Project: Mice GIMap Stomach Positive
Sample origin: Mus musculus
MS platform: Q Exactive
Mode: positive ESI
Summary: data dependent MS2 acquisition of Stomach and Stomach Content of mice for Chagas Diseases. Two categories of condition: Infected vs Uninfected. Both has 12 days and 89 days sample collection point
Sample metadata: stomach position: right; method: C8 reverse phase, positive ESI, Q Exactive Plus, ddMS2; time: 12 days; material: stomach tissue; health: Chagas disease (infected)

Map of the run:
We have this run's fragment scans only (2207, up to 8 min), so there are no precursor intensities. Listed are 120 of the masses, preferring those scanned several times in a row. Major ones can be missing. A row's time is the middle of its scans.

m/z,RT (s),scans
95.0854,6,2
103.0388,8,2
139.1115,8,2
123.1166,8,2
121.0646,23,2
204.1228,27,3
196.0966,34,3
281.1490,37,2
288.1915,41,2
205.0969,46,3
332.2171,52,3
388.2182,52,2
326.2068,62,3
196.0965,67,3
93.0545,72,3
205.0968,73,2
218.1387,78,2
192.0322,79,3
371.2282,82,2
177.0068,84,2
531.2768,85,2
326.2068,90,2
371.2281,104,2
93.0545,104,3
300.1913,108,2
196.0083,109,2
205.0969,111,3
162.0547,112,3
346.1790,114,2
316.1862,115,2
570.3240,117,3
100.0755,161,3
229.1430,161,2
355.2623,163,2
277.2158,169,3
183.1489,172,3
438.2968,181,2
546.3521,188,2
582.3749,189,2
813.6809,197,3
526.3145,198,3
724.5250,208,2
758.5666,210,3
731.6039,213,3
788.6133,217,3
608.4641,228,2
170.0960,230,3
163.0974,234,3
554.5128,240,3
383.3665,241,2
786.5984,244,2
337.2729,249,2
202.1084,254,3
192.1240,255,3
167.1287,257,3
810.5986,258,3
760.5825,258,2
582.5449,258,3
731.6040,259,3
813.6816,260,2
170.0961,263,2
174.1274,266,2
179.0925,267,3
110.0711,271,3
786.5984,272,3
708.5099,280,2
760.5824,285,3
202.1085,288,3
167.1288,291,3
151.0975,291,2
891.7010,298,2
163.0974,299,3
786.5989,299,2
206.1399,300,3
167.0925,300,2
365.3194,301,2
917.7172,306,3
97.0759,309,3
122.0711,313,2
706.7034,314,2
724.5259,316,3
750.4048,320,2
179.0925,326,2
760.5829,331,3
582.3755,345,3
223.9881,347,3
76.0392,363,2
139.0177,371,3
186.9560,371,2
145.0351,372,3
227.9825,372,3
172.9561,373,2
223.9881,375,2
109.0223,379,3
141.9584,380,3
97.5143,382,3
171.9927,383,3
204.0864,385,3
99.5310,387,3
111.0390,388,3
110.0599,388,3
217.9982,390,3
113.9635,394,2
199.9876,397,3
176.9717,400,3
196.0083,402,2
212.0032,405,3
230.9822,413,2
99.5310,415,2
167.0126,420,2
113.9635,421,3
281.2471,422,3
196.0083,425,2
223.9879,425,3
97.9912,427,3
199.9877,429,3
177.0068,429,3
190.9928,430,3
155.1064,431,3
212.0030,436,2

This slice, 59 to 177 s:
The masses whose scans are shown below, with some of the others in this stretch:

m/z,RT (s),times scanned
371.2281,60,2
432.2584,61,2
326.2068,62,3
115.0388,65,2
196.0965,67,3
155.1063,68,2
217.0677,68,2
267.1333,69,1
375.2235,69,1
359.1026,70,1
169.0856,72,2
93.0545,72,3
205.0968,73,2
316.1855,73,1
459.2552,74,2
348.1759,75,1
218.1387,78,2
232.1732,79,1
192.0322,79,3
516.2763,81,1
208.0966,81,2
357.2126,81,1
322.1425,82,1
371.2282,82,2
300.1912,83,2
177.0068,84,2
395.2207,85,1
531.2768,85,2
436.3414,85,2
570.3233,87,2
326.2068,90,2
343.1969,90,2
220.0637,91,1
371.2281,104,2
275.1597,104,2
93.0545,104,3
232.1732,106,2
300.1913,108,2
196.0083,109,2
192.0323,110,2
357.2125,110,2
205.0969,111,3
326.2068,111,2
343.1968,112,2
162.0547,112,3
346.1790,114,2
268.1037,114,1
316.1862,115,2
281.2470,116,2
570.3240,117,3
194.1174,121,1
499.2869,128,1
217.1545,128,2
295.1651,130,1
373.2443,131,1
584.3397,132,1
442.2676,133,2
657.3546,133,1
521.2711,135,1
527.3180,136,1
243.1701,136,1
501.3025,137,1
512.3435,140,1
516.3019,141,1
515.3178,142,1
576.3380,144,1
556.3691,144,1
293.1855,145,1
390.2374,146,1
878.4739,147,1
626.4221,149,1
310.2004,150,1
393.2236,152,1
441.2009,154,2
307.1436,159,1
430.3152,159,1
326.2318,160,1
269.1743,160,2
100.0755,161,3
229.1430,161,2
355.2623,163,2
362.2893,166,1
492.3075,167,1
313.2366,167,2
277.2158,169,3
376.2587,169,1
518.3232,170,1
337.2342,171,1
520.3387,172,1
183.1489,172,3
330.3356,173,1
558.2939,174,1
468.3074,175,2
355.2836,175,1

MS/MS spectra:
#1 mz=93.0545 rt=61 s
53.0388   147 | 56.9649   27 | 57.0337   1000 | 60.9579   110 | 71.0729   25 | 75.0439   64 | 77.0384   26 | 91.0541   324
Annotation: Likely formula C3H8O3 ([M+H]+, ion C3H9O3+). Likely class: Organooxygen compounds.
Possible structures for C3H8O3 [M+H]+ (probability):
- Glycerol, OCC(O)CO (62%)
- other (38%)

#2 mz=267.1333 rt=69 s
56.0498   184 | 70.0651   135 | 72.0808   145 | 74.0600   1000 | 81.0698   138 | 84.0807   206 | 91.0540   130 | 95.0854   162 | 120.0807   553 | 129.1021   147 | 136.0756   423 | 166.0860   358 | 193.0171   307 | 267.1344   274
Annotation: Tentative: H-Thr-Phe-OH (C13H18N2O4, [M+H]+), CC(O)C(N)C(=O)NC(Cc1ccccc1)C(=O)O, or a close isomer. Belongs to Organic acids and derivatives / Carboxylic acids and derivatives.

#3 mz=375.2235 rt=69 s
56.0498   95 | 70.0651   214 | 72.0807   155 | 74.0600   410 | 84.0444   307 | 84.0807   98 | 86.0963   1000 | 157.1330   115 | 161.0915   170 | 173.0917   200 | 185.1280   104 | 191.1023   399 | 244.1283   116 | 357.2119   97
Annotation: Likely formula C16H30N4O6 ([M+H]+, ion C16H31N4O6+).

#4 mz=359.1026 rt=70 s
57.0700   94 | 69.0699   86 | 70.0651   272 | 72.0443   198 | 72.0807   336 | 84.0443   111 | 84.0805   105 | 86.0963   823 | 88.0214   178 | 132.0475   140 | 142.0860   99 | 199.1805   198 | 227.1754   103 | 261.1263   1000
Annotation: Losses from the precursor: H3PO4 to 261.1263. Tentatively Phosphopantetheine, CC(C)(COP(=O)(O)O)C(O)C(=O)NCCC(=O)NCCS (C11H23N2O7PS, [M+H]+). Likely class: Organic phosphoric acids and derivatives.
Possible structures for C11H23N2O7PS [M+H]+ (probability):
- Phosphopantetheine, CC(C)(COP(=O)(O)O)C(O)C(=O)NCCC(=O)NCCS (70%)
- 4'-Phosphopantetheine, CC(C)(COO[PH](=O)O)C(O)C(=O)NCCC(=O)NCCS (8%)
- other (22%)

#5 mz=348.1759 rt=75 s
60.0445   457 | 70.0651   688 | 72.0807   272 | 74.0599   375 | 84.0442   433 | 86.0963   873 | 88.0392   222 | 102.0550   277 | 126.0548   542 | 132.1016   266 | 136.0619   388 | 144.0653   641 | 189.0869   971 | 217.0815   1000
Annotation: Likely formula C14H25N3O7 ([M+H]+, ion C14H26N3O7+).

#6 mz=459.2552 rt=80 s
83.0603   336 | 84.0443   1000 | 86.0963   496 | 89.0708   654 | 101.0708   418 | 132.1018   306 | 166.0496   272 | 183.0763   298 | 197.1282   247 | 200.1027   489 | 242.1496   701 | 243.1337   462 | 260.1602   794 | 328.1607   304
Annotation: Likely formula C19H34N6O7 ([M+H]+, ion C19H35N6O7+). Likely class: Polypeptides.
Possible structures for C19H34N6O7 [M+H]+ (probability):
- CC(C)CC(NC(=O)C(CCC(N)=O)NC(=O)C(CCC(N)=O)NC(=O)C(C)N)C(=O)O (in silico) (15%)
- CCC(C)C(NC(=O)C(CCC(N)=O)NC(=O)C(CCC(N)=O)NC(=O)C(C)N)C(=O)O (in silico) (5%)
- other (80%)

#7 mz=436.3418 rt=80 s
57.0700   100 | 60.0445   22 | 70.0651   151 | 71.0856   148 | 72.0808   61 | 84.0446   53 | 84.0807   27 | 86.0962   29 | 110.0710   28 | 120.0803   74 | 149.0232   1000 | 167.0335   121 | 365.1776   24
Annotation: Likely formula C26H42O4 ([M+NH4]+, ion C26H46NO4+). Likely class: Benzene and substituted derivatives.

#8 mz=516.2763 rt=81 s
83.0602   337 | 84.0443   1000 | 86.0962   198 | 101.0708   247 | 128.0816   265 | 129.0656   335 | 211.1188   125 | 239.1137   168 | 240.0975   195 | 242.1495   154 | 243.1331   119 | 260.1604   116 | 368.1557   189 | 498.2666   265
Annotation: Likely formula C21H37N7O8 ([M+H]+, ion C21H38N7O8+). Likely class: Polypeptides.
Possible structures for C21H37N7O8 [M+H]+ (probability):
- CC(C)CC(NC(=O)C(CCC(N)=O)NC(=O)C(CCC(N)=O)NC(=O)C(N)CCC(N)=O)C(=O)O (in silico) (7%)
- CCC(C)C(NC(=O)C(CCC(N)=O)NC(=O)C(CCC(N)=O)NC(=O)C(N)CCC(N)=O)C(=O)O (in silico) (5%)
- other (88%)

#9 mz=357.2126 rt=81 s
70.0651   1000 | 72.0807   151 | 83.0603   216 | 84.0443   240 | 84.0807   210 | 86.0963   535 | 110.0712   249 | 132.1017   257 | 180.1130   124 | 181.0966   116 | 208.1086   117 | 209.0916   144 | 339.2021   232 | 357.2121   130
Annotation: Likely formula C16H28N4O5 ([M+H]+, ion C16H29N4O5+).
Possible structures for C16H28N4O5 [M+H]+ (probability):
- Gln-Pro-Ile, CCC(C)C(NC(=O)C1CCCN1C(=O)C(N)CCC(N)=O)C(=O)O (11%)
- Gln-Ile-Pro, CCC(C)C(NC(=O)C(N)CCC(N)=O)C(=O)N1CCCC1C(=O)O (6%)
- other (83%)

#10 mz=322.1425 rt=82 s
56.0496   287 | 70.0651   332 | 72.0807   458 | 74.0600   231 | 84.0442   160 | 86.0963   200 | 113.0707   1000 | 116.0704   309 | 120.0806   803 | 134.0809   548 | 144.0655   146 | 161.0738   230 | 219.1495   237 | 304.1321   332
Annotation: Likely formula C12H23N3O5S ([M+H]+, ion C12H24N3O5S+). Likely class: Carboxylic acids and derivatives.
Possible structures for C12H23N3O5S [M+H]+ (probability):
- COC(=O)C(NC(=O)C(CCSC)NC(=O)CN)C(C)O (in silico) (19%)
- other (81%)

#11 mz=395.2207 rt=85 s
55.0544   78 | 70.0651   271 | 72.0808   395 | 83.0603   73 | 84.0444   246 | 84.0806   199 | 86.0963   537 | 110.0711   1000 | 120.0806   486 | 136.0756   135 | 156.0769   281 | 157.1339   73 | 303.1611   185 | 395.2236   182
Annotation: Low-mass fragments fit 156.0769 C6H10N3O2+, 120.0806 C8H10N+, 110.0711 C5H8N3+, 86.0963 C5H12N+, 72.0808 C4H10N+. Commonly read as 120.0806 (phenylalanine immonium), 110.0711 (histidine immonium), 86.0963 (leucine or isoleucine immonium), though other structures fit. No confident formula. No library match.

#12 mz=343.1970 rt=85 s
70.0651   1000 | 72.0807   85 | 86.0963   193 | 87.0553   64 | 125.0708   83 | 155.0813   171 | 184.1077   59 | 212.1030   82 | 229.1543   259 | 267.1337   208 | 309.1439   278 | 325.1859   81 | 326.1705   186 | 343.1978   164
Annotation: Likely formula C15H26N4O5 ([M+H]+, ion C15H27N4O5+). Likely class: Carboxylic acids and derivatives.
Possible structures for C15H26N4O5 [M+H]+ (probability):
- Asn-Ile-Pro, CCC(C)C(NC(=O)C(N)CC(N)=O)C(=O)N1CCCC1C(=O)O (12%)
- Asn-Leu-Pro, CC(C)CC(NC(=O)C(N)CC(N)=O)C(=O)N1CCCC1C(=O)O (5%)
- other (83%)

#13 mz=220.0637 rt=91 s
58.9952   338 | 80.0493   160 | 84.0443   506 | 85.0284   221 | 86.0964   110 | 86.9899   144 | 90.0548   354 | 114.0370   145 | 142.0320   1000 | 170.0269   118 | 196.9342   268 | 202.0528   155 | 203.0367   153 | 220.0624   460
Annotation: Ion formula probably C8H14NO4S+. Likely class: Carboxylic acids and derivatives.
Possible structures for C8H13NO4S [M+H]+ (probability):
- COC(=O)C1CSC(CCC(=O)O)N1 (in silico) (15%)
- other (85%)

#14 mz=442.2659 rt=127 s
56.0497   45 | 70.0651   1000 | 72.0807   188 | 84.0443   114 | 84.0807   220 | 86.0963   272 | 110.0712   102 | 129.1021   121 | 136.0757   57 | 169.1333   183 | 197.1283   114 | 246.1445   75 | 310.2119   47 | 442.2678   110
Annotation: Ion formula probably C20H36N5O6+. This ion alone may not settle the call.

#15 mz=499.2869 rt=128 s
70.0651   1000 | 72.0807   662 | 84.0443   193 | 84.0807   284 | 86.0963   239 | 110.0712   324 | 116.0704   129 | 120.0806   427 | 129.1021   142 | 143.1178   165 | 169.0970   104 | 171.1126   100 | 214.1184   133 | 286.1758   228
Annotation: Likely formula C22H38N6O7 ([M+H]+, ion C22H39N6O7+).
Possible structures for C22H38N6O7 [M+H]+ (probability):
- CC(C)CC(NC(=O)CN)C(=O)NC(C(=O)NC(CC(N)=O)C(=O)N1CCCC1C(=O)O)C(C)C (in silico) (11%)
- other (89%)

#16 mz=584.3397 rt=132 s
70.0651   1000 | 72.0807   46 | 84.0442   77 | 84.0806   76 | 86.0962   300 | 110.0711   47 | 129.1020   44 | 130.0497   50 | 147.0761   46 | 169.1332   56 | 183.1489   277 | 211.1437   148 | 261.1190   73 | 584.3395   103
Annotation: Likely formula C26H45N7O8 ([M+H]+, ion C26H46N7O8+). Likely class: Polypeptides.

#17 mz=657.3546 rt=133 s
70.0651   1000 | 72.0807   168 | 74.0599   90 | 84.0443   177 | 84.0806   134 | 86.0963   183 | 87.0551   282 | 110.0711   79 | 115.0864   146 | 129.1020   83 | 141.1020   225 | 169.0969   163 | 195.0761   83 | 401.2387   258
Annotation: Likely formula C28H48N8O10 ([M+H]+, ion C28H49N8O10+). Likely class: Polypeptides.

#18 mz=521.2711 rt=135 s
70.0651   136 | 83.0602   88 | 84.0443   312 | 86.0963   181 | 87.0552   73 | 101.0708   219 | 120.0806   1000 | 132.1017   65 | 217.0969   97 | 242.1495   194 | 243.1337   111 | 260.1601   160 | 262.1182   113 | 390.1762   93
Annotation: Low-mass fragments fit 120.0806 C8H10N+, 101.0708 C4H9N2O+, 86.0963 C5H12N+, 84.0443 C4H6NO+, 70.0651 C4H8N+. Commonly read as 120.0806 (phenylalanine immonium), 86.0963 (leucine or isoleucine immonium), 84.0443 (glutamate or glutamine fragment), though other structures fit. Formula candidates: C24H37N6O7+ 0.71. Top candidate: [M+H]+ of C24H36N6O7. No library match.

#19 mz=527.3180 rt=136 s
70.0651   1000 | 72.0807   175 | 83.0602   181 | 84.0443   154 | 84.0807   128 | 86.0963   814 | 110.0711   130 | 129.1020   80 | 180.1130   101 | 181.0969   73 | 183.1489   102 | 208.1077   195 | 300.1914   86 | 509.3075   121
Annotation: Losses from the precursor: H2O to 509.3075. Low-mass fragments fit 86.0963 C5H12N+, 84.0443 C4H6NO+, 83.0602 C4H7N2+, 72.0807 C4H10N+, 70.0651 C4H8N+. Commonly read as 86.0963 (leucine or isoleucine immonium), 84.0443 (glutamate or glutamine fragment), 70.0651 (proline immonium), though other structures fit. Formula candidates: C24H43N6O7+ 0.52. Top candidate: [M+H]+ of C24H42N6O7. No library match.

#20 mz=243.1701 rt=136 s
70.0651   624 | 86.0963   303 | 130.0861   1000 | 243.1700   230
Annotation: Composition C12H23N2O3+; not identified further. Likely class: Carboxylic acids and derivatives. May be an in-source fragment.

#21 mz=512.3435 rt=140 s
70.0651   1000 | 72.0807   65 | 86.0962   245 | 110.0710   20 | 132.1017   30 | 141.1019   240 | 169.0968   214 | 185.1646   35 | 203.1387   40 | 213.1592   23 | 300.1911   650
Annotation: Likely formula C25H45N5O6 ([M+H]+, ion C25H46N5O6+). Likely class: Polypeptides.

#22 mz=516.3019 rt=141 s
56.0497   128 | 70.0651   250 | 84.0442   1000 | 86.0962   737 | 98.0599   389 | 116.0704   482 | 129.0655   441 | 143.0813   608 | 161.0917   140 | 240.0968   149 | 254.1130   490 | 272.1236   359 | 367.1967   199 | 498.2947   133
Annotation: Likely formula C23H41N5O8 ([M+H]+, ion C23H42N5O8+).

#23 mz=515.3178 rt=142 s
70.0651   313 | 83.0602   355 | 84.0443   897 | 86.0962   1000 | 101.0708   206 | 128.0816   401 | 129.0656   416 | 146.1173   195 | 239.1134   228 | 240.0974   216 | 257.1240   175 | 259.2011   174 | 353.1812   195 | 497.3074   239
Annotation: Likely formula C23H42N6O7 ([M+H]+, ion C23H43N6O7+).

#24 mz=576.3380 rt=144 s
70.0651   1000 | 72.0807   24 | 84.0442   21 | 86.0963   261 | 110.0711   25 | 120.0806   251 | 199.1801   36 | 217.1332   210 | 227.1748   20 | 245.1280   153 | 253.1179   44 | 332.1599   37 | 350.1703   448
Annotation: Likely formula C29H45N5O7 ([M+H]+, ion C29H46N5O7+). Likely class: Polypeptides.

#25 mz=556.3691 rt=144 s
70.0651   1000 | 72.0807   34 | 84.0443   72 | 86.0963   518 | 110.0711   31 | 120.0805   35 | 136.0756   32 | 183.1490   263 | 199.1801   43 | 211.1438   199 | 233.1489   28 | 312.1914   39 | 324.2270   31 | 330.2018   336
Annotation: Likely formula C27H49N5O7 ([M+H]+, ion C27H50N5O7+). Likely class: Polypeptides.

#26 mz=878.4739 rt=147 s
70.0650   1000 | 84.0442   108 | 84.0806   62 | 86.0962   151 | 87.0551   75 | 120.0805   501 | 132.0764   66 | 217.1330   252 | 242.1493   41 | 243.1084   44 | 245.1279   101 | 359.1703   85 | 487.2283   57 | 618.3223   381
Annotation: Likely formula C44H63N9O10 ([M+H]+, ion C44H64N9O10+).

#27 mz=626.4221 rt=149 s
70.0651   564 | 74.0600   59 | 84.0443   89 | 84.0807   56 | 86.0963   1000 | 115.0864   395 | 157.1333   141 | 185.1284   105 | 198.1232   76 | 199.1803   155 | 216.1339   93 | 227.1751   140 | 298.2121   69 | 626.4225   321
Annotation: Likely formula C30H55N7O7 ([M+H]+, ion C30H56N7O7+). Likely class: Carboxylic acids and derivatives.

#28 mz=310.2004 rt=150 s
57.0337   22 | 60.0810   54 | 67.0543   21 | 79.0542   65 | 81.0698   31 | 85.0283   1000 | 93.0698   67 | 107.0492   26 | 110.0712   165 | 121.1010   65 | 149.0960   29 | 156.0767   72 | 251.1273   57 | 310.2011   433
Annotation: Fragments are those of a acylcarnitine. Mass fits CAR 10:3, C17H27NO4, as [M+H]+. The chain is known only by its carbons and double bonds.

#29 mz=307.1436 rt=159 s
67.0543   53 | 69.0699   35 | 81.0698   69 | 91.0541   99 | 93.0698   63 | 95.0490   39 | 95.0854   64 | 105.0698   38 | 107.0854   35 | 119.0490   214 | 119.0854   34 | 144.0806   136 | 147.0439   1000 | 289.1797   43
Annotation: Likely formula C19H18N2O2 ([M+H]+, ion C19H19N2O2+). Likely class: Indoles and derivatives.
Possible structures for C19H18N2O2 [M+H]+ (probability):
- O=C(C=Cc1ccc(O)cc1)NCCc1c[nH]c2ccccc12 (51%)
- O=C(C=Cc1ccc(O)cc1)NCCc1cc2ccccc2[nH]1 (6%)
- other (43%)

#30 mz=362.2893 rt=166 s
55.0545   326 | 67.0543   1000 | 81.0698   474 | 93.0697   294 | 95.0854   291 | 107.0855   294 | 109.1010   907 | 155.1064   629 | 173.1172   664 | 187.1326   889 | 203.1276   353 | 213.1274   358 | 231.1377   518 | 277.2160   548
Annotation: Composition C19H40NO5+; not identified further. Likely class: Fatty Acyls.

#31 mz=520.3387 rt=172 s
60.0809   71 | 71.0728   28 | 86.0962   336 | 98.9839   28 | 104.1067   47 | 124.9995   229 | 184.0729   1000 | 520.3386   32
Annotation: Fragments are those of a lysophosphatidylcholine. Mass fits LPC 18:2, C26H50NO7P, as [M+H]+.

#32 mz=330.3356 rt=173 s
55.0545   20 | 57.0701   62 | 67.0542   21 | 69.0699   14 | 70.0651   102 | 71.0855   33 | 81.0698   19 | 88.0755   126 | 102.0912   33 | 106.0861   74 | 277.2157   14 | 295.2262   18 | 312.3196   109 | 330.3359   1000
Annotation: Composition C20H44NO2+; not identified further.

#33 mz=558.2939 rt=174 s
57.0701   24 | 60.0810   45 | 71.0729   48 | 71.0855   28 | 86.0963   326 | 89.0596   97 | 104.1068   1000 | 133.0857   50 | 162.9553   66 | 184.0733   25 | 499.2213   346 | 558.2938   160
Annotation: Elutes with scan 31, and together they fit one molecule, C26H50NO7P, as [M+H]+ there and [M+K]+ here. Losses from the precursor: C3H9N to 499.2213. A weak lead: LPC 18:2, C26H50NO7P, [M+K]+.

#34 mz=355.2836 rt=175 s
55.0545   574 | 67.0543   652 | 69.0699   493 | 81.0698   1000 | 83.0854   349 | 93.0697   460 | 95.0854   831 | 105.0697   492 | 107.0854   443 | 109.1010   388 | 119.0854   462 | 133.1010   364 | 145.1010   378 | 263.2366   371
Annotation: Likely formula C21H38O4 ([M+H]+, ion C21H39O4+).

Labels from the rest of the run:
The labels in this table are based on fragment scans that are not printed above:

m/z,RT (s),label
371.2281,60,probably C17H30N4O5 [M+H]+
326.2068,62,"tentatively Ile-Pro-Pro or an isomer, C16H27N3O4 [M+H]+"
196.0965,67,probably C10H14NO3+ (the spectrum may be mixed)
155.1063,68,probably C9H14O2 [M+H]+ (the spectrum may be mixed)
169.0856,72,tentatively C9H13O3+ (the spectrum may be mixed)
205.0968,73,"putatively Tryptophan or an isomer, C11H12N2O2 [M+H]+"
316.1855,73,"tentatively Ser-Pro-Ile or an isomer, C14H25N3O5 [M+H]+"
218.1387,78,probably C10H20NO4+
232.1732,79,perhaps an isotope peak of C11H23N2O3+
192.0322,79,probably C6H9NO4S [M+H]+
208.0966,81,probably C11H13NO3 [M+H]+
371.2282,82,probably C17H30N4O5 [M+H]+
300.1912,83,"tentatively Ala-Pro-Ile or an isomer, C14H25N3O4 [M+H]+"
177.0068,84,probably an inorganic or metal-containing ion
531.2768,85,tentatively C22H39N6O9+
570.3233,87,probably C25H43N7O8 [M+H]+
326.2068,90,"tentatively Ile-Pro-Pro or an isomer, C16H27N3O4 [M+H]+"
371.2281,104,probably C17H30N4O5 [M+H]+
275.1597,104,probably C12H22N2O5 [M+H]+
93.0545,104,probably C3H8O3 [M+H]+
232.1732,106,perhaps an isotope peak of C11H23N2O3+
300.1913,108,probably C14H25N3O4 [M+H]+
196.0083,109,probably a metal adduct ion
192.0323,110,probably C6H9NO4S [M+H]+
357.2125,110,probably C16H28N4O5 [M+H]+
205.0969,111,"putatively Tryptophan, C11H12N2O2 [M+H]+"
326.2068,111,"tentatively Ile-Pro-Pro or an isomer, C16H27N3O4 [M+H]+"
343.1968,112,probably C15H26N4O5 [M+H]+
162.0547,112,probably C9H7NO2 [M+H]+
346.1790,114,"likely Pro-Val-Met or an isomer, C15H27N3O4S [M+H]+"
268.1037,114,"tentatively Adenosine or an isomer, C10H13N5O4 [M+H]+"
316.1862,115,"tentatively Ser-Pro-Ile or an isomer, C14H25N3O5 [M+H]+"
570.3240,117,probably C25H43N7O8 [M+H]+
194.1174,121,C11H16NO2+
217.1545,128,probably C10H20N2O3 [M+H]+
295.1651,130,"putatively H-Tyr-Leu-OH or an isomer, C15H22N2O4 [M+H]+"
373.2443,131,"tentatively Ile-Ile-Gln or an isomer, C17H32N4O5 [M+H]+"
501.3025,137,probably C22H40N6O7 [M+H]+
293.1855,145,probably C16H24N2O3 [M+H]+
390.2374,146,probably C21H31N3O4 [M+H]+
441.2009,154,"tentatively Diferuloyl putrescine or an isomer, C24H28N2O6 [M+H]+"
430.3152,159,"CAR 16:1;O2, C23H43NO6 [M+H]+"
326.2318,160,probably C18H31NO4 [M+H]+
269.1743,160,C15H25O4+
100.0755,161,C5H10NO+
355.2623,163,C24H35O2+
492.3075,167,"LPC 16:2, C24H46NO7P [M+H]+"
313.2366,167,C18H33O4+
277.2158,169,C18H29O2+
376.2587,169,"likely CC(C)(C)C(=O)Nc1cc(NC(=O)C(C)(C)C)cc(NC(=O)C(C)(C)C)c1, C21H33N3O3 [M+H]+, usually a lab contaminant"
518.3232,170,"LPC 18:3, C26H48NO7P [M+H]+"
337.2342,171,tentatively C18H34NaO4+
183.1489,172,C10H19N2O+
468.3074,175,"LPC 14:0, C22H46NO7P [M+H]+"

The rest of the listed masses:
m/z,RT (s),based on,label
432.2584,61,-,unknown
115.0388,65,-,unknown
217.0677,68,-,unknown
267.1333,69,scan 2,"tentatively H-Thr-Phe-OH or an isomer, C13H18N2O4 [M+H]+"
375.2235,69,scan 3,probably C16H30N4O6 [M+H]+
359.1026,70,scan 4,"tentatively Phosphopantetheine, C11H23N2O7PS [M+H]+"
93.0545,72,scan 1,probably C3H8O3 [M+H]+
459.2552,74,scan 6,probably C19H34N6O7 [M+H]+
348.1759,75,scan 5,probably C14H25N3O7 [M+H]+
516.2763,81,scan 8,probably C21H37N7O8 [M+H]+
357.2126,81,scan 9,probably C16H28N4O5 [M+H]+
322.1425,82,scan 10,probably C12H23N3O5S [M+H]+
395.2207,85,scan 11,unknown
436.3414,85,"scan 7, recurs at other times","probably C26H42O4 [M+NH4]+ (perhaps background, or a peak's tail)"
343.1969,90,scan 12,probably C15H26N4O5 [M+H]+
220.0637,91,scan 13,tentatively C8H14NO4S+
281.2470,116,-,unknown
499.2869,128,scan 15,probably C22H38N6O7 [M+H]+
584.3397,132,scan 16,probably C26H45N7O8 [M+H]+
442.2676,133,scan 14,tentatively C20H36N5O6+
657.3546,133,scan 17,probably C28H48N8O10 [M+H]+
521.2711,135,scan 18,unknown
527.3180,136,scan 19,unknown
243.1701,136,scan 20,C12H23N2O3+
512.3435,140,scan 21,probably C25H45N5O6 [M+H]+
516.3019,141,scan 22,probably C23H41N5O8 [M+H]+
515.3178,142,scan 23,probably C23H42N6O7 [M+H]+
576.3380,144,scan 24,probably C29H45N5O7 [M+H]+
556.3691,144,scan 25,probably C27H49N5O7 [M+H]+
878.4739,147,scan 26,probably C44H63N9O10 [M+H]+
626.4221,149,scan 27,probably C30H55N7O7 [M+H]+
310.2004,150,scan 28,"CAR 10:3, C17H27NO4 [M+H]+"
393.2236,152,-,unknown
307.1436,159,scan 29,probably C19H18N2O2 [M+H]+
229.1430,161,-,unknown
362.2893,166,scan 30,C19H40NO5+
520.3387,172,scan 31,"LPC 18:2, C26H50NO7P [M+H]+"
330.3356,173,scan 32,C20H44NO2+
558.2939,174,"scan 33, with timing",probably [M+K]+ of the molecule that gives 520.3387 (LPC 18:2)
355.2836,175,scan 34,probably C21H38O4 [M+H]+

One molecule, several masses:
- At 172 s, 2 masses probably come from one molecule, LPC 18:2 (C26H50NO7P): 520.3387 [M+H]+ and 558.2939 [M+K]+.